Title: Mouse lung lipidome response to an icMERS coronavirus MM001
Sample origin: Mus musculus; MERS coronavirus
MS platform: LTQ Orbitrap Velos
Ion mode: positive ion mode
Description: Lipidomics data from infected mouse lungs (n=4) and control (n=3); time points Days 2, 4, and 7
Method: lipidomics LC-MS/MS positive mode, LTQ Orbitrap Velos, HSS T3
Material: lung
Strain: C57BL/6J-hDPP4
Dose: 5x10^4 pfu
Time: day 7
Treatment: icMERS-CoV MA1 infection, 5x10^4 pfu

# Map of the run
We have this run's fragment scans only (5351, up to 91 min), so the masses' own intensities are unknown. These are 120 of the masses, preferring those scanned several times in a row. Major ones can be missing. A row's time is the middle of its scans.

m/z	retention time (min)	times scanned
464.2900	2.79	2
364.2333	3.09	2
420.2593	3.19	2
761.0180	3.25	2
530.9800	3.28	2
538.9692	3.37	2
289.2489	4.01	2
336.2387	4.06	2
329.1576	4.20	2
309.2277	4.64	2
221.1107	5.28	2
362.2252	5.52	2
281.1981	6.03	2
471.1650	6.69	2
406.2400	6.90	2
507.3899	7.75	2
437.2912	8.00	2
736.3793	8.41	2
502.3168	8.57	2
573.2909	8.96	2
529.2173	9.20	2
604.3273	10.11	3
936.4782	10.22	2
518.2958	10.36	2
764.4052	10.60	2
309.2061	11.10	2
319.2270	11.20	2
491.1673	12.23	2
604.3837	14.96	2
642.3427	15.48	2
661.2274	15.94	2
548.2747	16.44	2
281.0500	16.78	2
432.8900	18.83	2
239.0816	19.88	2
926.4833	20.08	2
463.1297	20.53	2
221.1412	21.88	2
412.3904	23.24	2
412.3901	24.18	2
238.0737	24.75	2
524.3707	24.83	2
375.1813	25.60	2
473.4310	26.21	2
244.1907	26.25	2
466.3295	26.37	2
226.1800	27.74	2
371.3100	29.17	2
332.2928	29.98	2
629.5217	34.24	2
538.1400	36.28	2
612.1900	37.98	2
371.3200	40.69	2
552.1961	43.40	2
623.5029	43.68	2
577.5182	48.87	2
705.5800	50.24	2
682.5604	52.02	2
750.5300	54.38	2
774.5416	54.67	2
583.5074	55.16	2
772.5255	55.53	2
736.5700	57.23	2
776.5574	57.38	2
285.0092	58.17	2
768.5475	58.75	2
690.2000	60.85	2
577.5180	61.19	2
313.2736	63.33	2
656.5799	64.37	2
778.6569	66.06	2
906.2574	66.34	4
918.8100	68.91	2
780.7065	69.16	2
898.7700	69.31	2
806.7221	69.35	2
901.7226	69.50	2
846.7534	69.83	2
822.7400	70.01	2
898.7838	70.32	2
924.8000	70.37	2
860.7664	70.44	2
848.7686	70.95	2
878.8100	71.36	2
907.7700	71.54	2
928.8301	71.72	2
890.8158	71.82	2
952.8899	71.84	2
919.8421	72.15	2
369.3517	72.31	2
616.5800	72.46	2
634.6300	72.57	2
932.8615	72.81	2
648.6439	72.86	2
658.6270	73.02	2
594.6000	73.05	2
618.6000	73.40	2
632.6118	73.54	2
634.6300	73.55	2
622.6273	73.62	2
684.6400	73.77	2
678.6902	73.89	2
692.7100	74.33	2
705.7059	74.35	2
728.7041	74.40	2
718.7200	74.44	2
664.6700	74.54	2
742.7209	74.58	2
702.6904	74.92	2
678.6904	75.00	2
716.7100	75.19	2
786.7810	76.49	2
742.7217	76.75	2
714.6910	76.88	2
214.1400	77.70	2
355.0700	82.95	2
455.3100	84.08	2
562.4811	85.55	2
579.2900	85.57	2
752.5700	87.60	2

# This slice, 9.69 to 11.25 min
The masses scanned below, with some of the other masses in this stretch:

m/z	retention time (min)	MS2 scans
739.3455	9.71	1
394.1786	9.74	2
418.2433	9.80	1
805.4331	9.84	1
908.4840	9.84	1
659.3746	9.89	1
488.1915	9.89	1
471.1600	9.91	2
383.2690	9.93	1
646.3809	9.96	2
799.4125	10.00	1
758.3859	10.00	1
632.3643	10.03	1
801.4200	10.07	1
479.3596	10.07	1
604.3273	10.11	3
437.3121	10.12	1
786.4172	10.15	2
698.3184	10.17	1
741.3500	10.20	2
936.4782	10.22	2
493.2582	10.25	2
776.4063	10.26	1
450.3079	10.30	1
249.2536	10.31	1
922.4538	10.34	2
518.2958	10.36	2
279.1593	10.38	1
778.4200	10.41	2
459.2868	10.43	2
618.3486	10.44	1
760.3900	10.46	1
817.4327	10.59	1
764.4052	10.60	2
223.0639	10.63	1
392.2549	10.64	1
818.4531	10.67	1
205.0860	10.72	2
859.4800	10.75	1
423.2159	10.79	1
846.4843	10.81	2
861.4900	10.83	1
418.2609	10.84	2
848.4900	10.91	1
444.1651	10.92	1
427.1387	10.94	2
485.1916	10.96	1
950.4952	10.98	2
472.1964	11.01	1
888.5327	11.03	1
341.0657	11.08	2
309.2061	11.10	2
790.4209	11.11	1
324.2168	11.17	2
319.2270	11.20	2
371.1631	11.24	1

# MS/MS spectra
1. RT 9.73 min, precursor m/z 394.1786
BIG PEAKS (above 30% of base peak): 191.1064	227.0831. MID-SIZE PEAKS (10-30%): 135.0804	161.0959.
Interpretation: Putatively Bisphenol A (3-chloro-2-hydroxypropyl) glycidyl ether (C21H25ClO4, [M+NH4]+): CC(C)(c1ccc(OCC(O)CCl)cc1)c1ccc(OCC2CO2)cc1.
Assigned peaks:
  135.0804 = C9H11O+
  161.0959 = C11H13O+
  191.1064 = C12H15O2+ (piece *C(C)(C)c1ccc(OCC2CO2)cc1)
  227.0831 = C12H16ClO2+ (piece *C(C)(C)c1ccc(OCC(O)CCl)cc1)

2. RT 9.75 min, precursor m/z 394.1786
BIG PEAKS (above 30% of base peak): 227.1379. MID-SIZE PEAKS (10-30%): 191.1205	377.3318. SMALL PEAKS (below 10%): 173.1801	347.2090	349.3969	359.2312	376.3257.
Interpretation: Ion C19H28N3O4S+, likely [M+H]+ of C19H27N3O4S; structure open.
Assigned peaks:
  191.1205 = C8H19N2OS+
  227.1379 = C11H19N2O3+ (loss of C8H9NOS)

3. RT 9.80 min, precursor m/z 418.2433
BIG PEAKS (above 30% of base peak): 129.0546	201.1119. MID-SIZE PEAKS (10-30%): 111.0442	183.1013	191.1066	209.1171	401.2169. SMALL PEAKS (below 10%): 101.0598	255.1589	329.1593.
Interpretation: Composition C20H36NO8+; not identified further.
Assigned peaks:
  101.0598 = C5H9O2+
  111.0442 = C6H7O2+
  129.0546 = C6H9O3+
  183.1013 = C10H15O3+
  191.1066 = C12H15O2+
  201.1119 = C10H17O4+
  209.1171 = C12H17O3+
  255.1589 = C14H23O4+ (loss of C6H13NO4)
  329.1593 = C16H25O7+ (loss of C4H11NO)
  401.2169 = C20H33O8+ (loss of NH3)

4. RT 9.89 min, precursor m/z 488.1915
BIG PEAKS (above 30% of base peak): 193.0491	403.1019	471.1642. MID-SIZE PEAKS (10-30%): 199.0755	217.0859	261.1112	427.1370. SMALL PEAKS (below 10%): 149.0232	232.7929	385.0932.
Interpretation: Ion C25H30NO9+, likely [M+NH4]+ of C25H26O9; structure open.
Assigned peaks:
  149.0232 = C8H5O3+
  193.0491 = C10H9O4+
  199.0755 = C13H11O2+
  217.0859 = C13H13O3+
  261.1112 = C15H17O4+
  385.0932 = C20H17O8+ (loss of C5H13NO)
  403.1019 = C20H19O9+ (loss of C5H11N)
  427.1370 = C23H23O8+ (loss of C2H7NO)
  471.1642 = C25H27O9+ (loss of NH3)
Ranked candidates for C25H26O9 [M+NH4]+:
  O=C1OCCCCCOC(=O)c2ccc(cc2)C(=O)OCCOCCOC(=O)c2ccc1cc2 (in silico) 14%
  something else 86%

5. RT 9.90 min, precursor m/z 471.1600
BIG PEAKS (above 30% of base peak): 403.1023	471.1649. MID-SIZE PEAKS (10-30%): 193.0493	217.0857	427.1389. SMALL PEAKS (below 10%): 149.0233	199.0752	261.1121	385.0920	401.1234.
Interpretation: Ranked ion formulas (unconfirmed): C23H28NaO9+ 0.23. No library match.

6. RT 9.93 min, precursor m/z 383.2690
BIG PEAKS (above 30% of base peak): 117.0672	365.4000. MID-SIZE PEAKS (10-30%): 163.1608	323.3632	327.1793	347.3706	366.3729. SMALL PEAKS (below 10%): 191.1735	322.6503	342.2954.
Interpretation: Ion formula probably C24H35N2O2+.

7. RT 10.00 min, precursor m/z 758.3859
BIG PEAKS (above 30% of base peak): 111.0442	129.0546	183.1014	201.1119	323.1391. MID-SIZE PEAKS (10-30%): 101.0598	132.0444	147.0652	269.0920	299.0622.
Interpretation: Ranked ion formulas (unconfirmed): C37H61NO13P+ 0.10; C39H56N3O12+ 0.09. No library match.

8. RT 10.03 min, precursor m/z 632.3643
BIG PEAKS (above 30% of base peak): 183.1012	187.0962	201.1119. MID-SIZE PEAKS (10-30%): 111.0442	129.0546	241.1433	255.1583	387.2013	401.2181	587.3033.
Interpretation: Ranked ion formulas (unconfirmed): C32H58NO7S2+ 0.77; C31H54NO12+ 0.19. If right, neutral C32H57NO7S2, [M+H]+. Assuming C32H58NO7S2+: fragment formulas: 587.3033 C30H51O7S2+, 401.2181 C21H37O3S2+, 387.2013 C20H35O3S2+, 255.1583 C14H23O4+, 241.1433 C13H21O4+, 201.1119 C10H17O4+, 187.0962 C9H15O4+, 183.1012 C10H15O3+, 129.0546 C6H9O3+, 111.0442 C6H7O2+. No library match.

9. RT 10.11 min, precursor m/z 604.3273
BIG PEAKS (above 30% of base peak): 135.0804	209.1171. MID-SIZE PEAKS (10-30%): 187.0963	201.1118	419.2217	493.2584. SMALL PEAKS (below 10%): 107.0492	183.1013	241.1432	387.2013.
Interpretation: [M+NH4]+ of C36H42O7, probably CC(C)(c1ccc(O)cc1)c1ccc(OCC(O)COc2ccc(C(C)(C)c3ccc(OCC(O)CO)cc3)cc2)cc1.
Assigned peaks:
  107.0492 = C7H7O+
  135.0804 = C9H11O+ (piece *C(C)(C)c1ccc(O)cc1)
  183.1013 = C10H15O3+
  187.0963 = C9H15O4+
  201.1118 = C10H17O4+
  209.1171 = C12H17O3+ (piece *C(C)(C)c1ccc(OCC(O)CO)cc1)
  241.1432 = C13H21O4+
  419.2217 = C27H31O4+ (loss of C9H15NO3)
  493.2584 = C30H37O6+ (loss of C6H9NO)
Ranked candidates for C36H42O7 [M+NH4]+:
  CC(C)(c1ccc(O)cc1)c1ccc(OCC(O)COc2ccc(C(C)(C)c3ccc(OCC(O)CO)cc3)cc2)cc1 75%
  something else 25%

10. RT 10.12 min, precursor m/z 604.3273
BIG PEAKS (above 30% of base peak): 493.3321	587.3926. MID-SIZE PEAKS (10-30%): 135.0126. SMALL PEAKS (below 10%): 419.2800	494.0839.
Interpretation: Ion formula probably C36H46NO7+. This scan alone may not settle the call.

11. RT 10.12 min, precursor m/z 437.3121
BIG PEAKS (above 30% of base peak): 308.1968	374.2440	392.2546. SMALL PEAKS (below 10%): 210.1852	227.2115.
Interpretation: Ion formula probably C23H41N4O4+.
Assigned peaks:
  210.1852 = C13H24NO+
  308.1968 = C16H26N3O3+ (loss of C7H15NO)
  374.2440 = C21H32N3O3+
  392.2546 = C21H34N3O4+ (loss of C2H7N)

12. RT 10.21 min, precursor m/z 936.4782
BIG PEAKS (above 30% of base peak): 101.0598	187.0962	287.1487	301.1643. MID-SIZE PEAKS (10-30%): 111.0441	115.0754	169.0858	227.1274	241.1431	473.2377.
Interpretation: Ion C44H74NO20+, likely [M+NH4]+ of C44H70O20; structure open. Likely class: Carboxylic acids and derivatives.
Assigned peaks:
  101.0598 = C5H9O2+
  111.0441 = C6H7O2+
  115.0754 = C6H11O2+
  169.0858 = C9H13O3+
  187.0962 = C9H15O4+
  227.1274 = C12H19O4+
  241.1431 = C13H21O4+
  287.1487 = C14H23O6+
  301.1643 = C15H25O6+
  473.2377 = C23H37O10+

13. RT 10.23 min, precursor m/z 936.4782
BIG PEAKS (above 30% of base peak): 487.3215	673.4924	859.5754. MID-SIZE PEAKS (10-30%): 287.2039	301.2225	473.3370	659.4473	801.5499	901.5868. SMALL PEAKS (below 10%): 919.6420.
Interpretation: Ion formula probably C44H74NO20+. Likely class: Carboxylic acids and derivatives. This scan alone may not settle the call.
Assigned peaks:
  487.3215 = C33H43O3+

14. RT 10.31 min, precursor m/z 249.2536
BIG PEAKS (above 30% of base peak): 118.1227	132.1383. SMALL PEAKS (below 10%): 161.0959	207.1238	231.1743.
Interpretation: By mass alone: 132.1383 C7H18NO+, 118.1227 C6H16NO+. Formula: undetermined. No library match.

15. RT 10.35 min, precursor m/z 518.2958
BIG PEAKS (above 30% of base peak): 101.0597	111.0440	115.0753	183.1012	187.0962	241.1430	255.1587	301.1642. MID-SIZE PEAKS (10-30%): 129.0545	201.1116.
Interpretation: Ion C25H44NO10+, likely [M+NH4]+ of C25H40O10; structure open.
Assigned peaks:
  101.0597 = C5H9O2+
  111.0440 = C6H7O2+
  115.0753 = C6H11O2+
  129.0545 = C6H9O3+
  183.1012 = C10H15O3+
  187.0962 = C9H15O4+
  201.1116 = C10H17O4+
  241.1430 = C13H21O4+
  255.1587 = C14H23O4+
  301.1642 = C15H25O6+

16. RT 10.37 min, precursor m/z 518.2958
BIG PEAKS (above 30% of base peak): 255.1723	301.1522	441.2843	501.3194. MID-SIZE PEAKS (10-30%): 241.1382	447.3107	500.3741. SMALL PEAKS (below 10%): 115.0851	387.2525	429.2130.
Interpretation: Ion formula probably C25H44NO10+. This scan alone may not settle the call.

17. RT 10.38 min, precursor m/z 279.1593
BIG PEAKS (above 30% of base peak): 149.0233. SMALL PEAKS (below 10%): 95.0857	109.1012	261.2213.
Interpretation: Ion C16H23O4+, likely [M+H]+ of C16H22O4; structure open. Likely class: Benzene and substituted derivatives.
Assigned peaks:
  95.0857 = C7H11+ (loss of C9H12O4)
  149.0233 = C8H5O3+ (loss of C8H18O)

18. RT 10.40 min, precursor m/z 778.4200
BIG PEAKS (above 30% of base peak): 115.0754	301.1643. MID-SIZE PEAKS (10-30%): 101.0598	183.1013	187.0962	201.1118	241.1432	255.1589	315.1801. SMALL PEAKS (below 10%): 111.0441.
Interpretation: Ion formula probably C37H64NO16+.
Assigned peaks:
  101.0598 = C5H9O2+
  111.0441 = C6H7O2+
  115.0754 = C6H11O2+
  183.1013 = C10H15O3+
  187.0962 = C9H15O4+
  201.1118 = C10H17O4+
  241.1432 = C13H21O4+
  255.1589 = C14H23O4+
  301.1643 = C15H25O6+
  315.1801 = C16H27O6+

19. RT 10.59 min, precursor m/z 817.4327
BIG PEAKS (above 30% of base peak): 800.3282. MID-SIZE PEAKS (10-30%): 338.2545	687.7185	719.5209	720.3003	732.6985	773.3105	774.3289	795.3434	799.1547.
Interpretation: Ion formula probably C42H66NaO14+. Much of the strong signal is not assigned to this ion.

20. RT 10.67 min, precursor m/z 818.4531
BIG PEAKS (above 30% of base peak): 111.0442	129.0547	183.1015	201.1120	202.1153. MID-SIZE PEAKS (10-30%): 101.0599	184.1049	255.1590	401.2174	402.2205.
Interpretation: Ion C40H68NO16+, likely [M+NH4]+ of C40H64O16; structure open.
Assigned peaks:
  101.0599 = C5H9O2+
  111.0442 = C6H7O2+
  129.0547 = C6H9O3+
  183.1015 = C10H15O3+
  201.1120 = C10H17O4+
  255.1590 = C14H23O4+
  401.2174 = C20H33O8+
  402.2205 = C30H28N+
Ranked candidates for C40H64O16 [M+NH4]+:
  O=C1CCCCC(=O)OCCCCOC(=O)CCCCC(=O)OCCCCOC(=O)CCCCC(=O)OCCCCOC(=O)CCCCC(=O)OCCCCO1 47%
  something else 53%

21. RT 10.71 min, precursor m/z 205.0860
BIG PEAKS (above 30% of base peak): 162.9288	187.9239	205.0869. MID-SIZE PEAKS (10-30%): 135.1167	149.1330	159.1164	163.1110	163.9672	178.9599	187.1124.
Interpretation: Ion formula probably C12H13O3+. This spectrum alone may not be enough to confirm it.

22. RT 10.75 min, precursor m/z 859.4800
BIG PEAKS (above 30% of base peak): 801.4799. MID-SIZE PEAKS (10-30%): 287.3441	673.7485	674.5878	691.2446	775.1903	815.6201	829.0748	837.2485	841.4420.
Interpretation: Ion formula probably C42H71N2O16+. Another ion of the same compound would help confirm this.

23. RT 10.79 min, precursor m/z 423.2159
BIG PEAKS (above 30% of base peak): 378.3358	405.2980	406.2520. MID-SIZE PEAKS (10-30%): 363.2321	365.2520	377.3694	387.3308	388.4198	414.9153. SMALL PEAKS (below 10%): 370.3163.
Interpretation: Ion formula probably C24H32NaO5+. Another ion of the same compound would help confirm this.

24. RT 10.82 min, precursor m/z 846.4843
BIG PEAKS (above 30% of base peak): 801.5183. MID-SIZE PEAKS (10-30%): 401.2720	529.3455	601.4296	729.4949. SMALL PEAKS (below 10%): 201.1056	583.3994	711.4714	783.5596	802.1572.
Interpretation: Ion formula probably C42H72NO16+. This scan alone may not settle the call. Much of the strong signal is not assigned to this ion.

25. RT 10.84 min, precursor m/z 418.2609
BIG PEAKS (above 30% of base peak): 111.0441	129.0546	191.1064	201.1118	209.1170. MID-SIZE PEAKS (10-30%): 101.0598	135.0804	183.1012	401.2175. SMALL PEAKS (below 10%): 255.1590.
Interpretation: Ion C24H36NO5+, likely [M+NH4]+ of C24H32O5; structure open. Likely class: Benzene and substituted derivatives.
Assigned peaks:
  101.0598 = C5H9O2+
  111.0441 = C6H7O2+
  129.0546 = C6H9O3+
  135.0804 = C9H11O+
  183.1012 = C10H15O3+
  191.1064 = C12H15O2+
  201.1118 = C10H17O4+
  209.1170 = C12H17O3+
  255.1590 = C14H23O4+ (loss of C10H13NO)
Ranked candidates for C24H32O5 [M+NH4]+:
  CC(C)OCC(O)COc1ccc(C(C)(C)c2ccc(OCC3CO3)cc2)cc1 (in silico) 17%
  CCCOCC(O)COc1ccc(C(C)(C)c2ccc(OCC3CO3)cc2)cc1 15%
  something else 68%

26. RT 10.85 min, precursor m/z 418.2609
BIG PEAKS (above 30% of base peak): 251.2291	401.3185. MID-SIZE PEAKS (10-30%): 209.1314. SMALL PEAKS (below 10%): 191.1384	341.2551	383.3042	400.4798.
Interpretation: Composition C24H36NO5+; not identified further. This scan alone may not settle the call. Much of the strong signal is not assigned to this ion.

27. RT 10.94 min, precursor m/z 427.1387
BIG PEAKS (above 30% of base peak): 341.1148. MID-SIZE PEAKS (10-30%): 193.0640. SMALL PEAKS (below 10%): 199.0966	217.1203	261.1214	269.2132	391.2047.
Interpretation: Ion formula probably C23H23O8+. This scan alone may not settle the call.

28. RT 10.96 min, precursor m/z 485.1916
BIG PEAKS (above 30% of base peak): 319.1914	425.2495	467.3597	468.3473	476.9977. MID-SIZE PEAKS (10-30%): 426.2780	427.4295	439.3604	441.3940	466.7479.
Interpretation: Composition C25H29N2O8+; not identified further. Another ion of the same compound would help confirm this. Much of the strong signal is not assigned to this ion.

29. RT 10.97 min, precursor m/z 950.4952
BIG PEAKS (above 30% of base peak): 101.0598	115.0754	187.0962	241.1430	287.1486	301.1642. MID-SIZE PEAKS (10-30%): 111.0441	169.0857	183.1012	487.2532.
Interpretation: Ion formula probably C45H76NO20+.
Assigned peaks:
  101.0598 = C5H9O2+
  111.0441 = C6H7O2+
  115.0754 = C6H11O2+
  169.0857 = C9H13O3+
  183.1012 = C10H15O3+
  187.0962 = C9H15O4+
  241.1430 = C13H21O4+
  287.1486 = C14H23O6+
  301.1642 = C15H25O6+
  487.2532 = C24H39O10+

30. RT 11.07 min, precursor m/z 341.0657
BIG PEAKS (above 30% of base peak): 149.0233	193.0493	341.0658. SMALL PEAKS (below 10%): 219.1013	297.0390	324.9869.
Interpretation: Composition C18H13O7+; not identified further. Likely class: Carboxylic acids and derivatives.
Assigned peaks:
  149.0233 = C8H5O3+ (loss of C10H8O4)
  193.0493 = C10H9O4+ (loss of C8H4O3)
  297.0390 = C16H9O6+ (loss of C2H4O)
  341.0658 = precursor

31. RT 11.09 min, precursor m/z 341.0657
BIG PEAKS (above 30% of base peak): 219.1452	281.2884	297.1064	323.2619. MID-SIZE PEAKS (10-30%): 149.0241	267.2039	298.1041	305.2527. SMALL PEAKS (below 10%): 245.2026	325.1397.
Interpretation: Composition C18H13O7+; not identified further. This scan alone may not settle the call.

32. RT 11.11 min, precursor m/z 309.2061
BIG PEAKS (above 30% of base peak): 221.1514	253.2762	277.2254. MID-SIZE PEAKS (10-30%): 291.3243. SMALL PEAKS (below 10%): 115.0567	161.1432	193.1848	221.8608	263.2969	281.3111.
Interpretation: Composition C18H29O4+; not identified further. This scan alone may not settle the call. Much of the strong signal is not assigned to this ion.

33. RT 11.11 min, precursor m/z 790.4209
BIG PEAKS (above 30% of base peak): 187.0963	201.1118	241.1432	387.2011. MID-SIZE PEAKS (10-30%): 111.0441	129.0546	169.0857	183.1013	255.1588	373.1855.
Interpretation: Ion C38H64NO16+, likely [M+NH4]+ of C38H60O16; structure open.
Assigned peaks:
  111.0441 = C6H7O2+
  129.0546 = C6H9O3+
  169.0857 = C9H13O3+
  183.1013 = C10H15O3+
  187.0963 = C9H15O4+
  201.1118 = C10H17O4+
  241.1432 = C13H21O4+
  255.1588 = C14H23O4+
  373.1855 = C18H29O8+
  387.2011 = C19H31O8+

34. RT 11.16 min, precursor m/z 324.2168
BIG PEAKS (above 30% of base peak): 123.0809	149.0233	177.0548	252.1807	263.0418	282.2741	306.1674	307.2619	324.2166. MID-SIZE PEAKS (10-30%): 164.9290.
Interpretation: Ion formula probably C18H30NO4+. This spectrum alone may not be enough to confirm it.

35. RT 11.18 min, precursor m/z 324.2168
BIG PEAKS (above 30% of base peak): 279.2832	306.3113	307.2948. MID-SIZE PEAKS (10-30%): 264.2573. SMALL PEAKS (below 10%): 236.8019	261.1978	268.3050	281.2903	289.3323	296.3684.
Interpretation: Ion formula probably C18H30NO4+. Much of the strong signal is not assigned to this ion.

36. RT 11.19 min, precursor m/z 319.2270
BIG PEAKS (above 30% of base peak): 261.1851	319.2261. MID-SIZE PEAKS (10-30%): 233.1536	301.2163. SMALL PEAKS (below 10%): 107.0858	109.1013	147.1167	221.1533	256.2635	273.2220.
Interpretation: Composition C20H31O3+; not identified further.
Assigned peaks:
  233.1536 = C15H21O2+ (loss of C5H10O)
  261.1851 = C17H25O2+ (loss of C3H6O)
  273.2220 = C19H29O+ (loss of CH2O2)
  301.2163 = C20H29O2+ (loss of H2O)
  319.2261 = precursor

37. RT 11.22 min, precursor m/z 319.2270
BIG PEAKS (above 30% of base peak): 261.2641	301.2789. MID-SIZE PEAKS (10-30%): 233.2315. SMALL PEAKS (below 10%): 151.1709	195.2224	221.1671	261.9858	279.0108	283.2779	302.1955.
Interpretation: Composition C20H31O3+; not identified further. This scan alone may not settle the call. Much of the strong signal is not assigned to this ion.

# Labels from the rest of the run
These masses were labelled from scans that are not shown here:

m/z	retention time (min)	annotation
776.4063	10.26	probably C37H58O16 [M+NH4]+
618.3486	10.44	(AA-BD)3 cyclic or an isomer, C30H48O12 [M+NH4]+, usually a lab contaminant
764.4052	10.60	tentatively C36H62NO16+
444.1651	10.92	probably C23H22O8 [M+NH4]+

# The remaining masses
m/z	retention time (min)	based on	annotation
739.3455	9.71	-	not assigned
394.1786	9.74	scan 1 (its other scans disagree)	putatively Bisphenol A (3-chloro-2-hydroxypropyl) glycidyl ether, C21H25ClO4 [M+NH4]+, usually a lab contaminant
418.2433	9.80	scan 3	C20H36NO8+
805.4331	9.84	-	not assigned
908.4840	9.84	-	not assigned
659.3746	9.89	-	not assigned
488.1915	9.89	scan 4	probably C25H26O9 [M+NH4]+
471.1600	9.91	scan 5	not assigned
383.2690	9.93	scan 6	tentatively C24H35N2O2+
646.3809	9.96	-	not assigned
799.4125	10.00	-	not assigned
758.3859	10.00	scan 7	not assigned
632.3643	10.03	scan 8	not assigned
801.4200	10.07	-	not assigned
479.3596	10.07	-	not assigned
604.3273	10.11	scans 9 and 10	likely CC(C)(c1ccc(O)cc1)c1ccc(OCC(O)COc2ccc(C(C)(C)c3ccc(OCC(O)CO)cc3)cc2)cc1, C36H42O7 [M+NH4]+, usually a lab contaminant
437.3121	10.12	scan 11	tentatively C23H41N4O4+
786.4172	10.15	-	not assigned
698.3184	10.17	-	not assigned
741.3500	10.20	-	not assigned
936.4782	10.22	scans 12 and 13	probably C44H70O20 [M+NH4]+
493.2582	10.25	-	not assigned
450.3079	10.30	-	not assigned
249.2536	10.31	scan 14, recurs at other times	not assigned (perhaps background, or a peak's tail)
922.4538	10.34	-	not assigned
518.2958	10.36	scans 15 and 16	probably C25H40O10 [M+NH4]+
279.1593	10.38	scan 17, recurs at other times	probably C16H22O4 [M+H]+ (perhaps background, or a peak's tail)
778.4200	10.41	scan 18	tentatively C37H64NO16+
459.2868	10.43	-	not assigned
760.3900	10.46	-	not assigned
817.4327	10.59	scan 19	tentatively C42H66NaO14+ (the spectrum may be mixed)
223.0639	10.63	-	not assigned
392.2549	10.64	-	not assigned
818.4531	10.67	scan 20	probably C40H64O16 [M+NH4]+
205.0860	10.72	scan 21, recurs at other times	tentatively C12H13O3+ (perhaps background, or a peak's tail)
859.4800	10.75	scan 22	tentatively C42H71N2O16+
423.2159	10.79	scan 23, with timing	probably [M+Na]+ of the molecule that gives 418.2609 (C24H32O5)
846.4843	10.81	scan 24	tentatively C42H72NO16+ (the spectrum may be mixed)
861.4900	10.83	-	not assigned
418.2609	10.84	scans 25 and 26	probably C24H32O5 [M+NH4]+
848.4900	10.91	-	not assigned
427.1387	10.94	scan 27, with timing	probably [M+H]+ of the molecule that gives 444.1651 (C23H22O8)
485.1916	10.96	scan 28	probably C25H29N2O8+ (the spectrum may be mixed)
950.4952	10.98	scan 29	tentatively C45H76NO20+
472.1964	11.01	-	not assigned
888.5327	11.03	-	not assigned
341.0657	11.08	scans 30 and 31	C18H13O7+
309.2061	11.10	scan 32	probably C18H29O4+ (the spectrum may be mixed)
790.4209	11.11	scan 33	probably C38H60O16 [M+NH4]+
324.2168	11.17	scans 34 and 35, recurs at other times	tentatively C18H30NO4+ (perhaps background, or a peak's tail)
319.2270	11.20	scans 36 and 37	C20H31O3+
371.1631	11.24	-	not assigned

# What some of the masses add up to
- At 10.84 min, 2 masses probably come from one molecule, C24H32O5: 418.2609 [M+NH4]+ and 423.2159 [M+Na]+.
- At 10.92 min, 2 masses probably come from one molecule, C23H22O8: 444.1651 [M+NH4]+ and 427.1387 [M+H]+.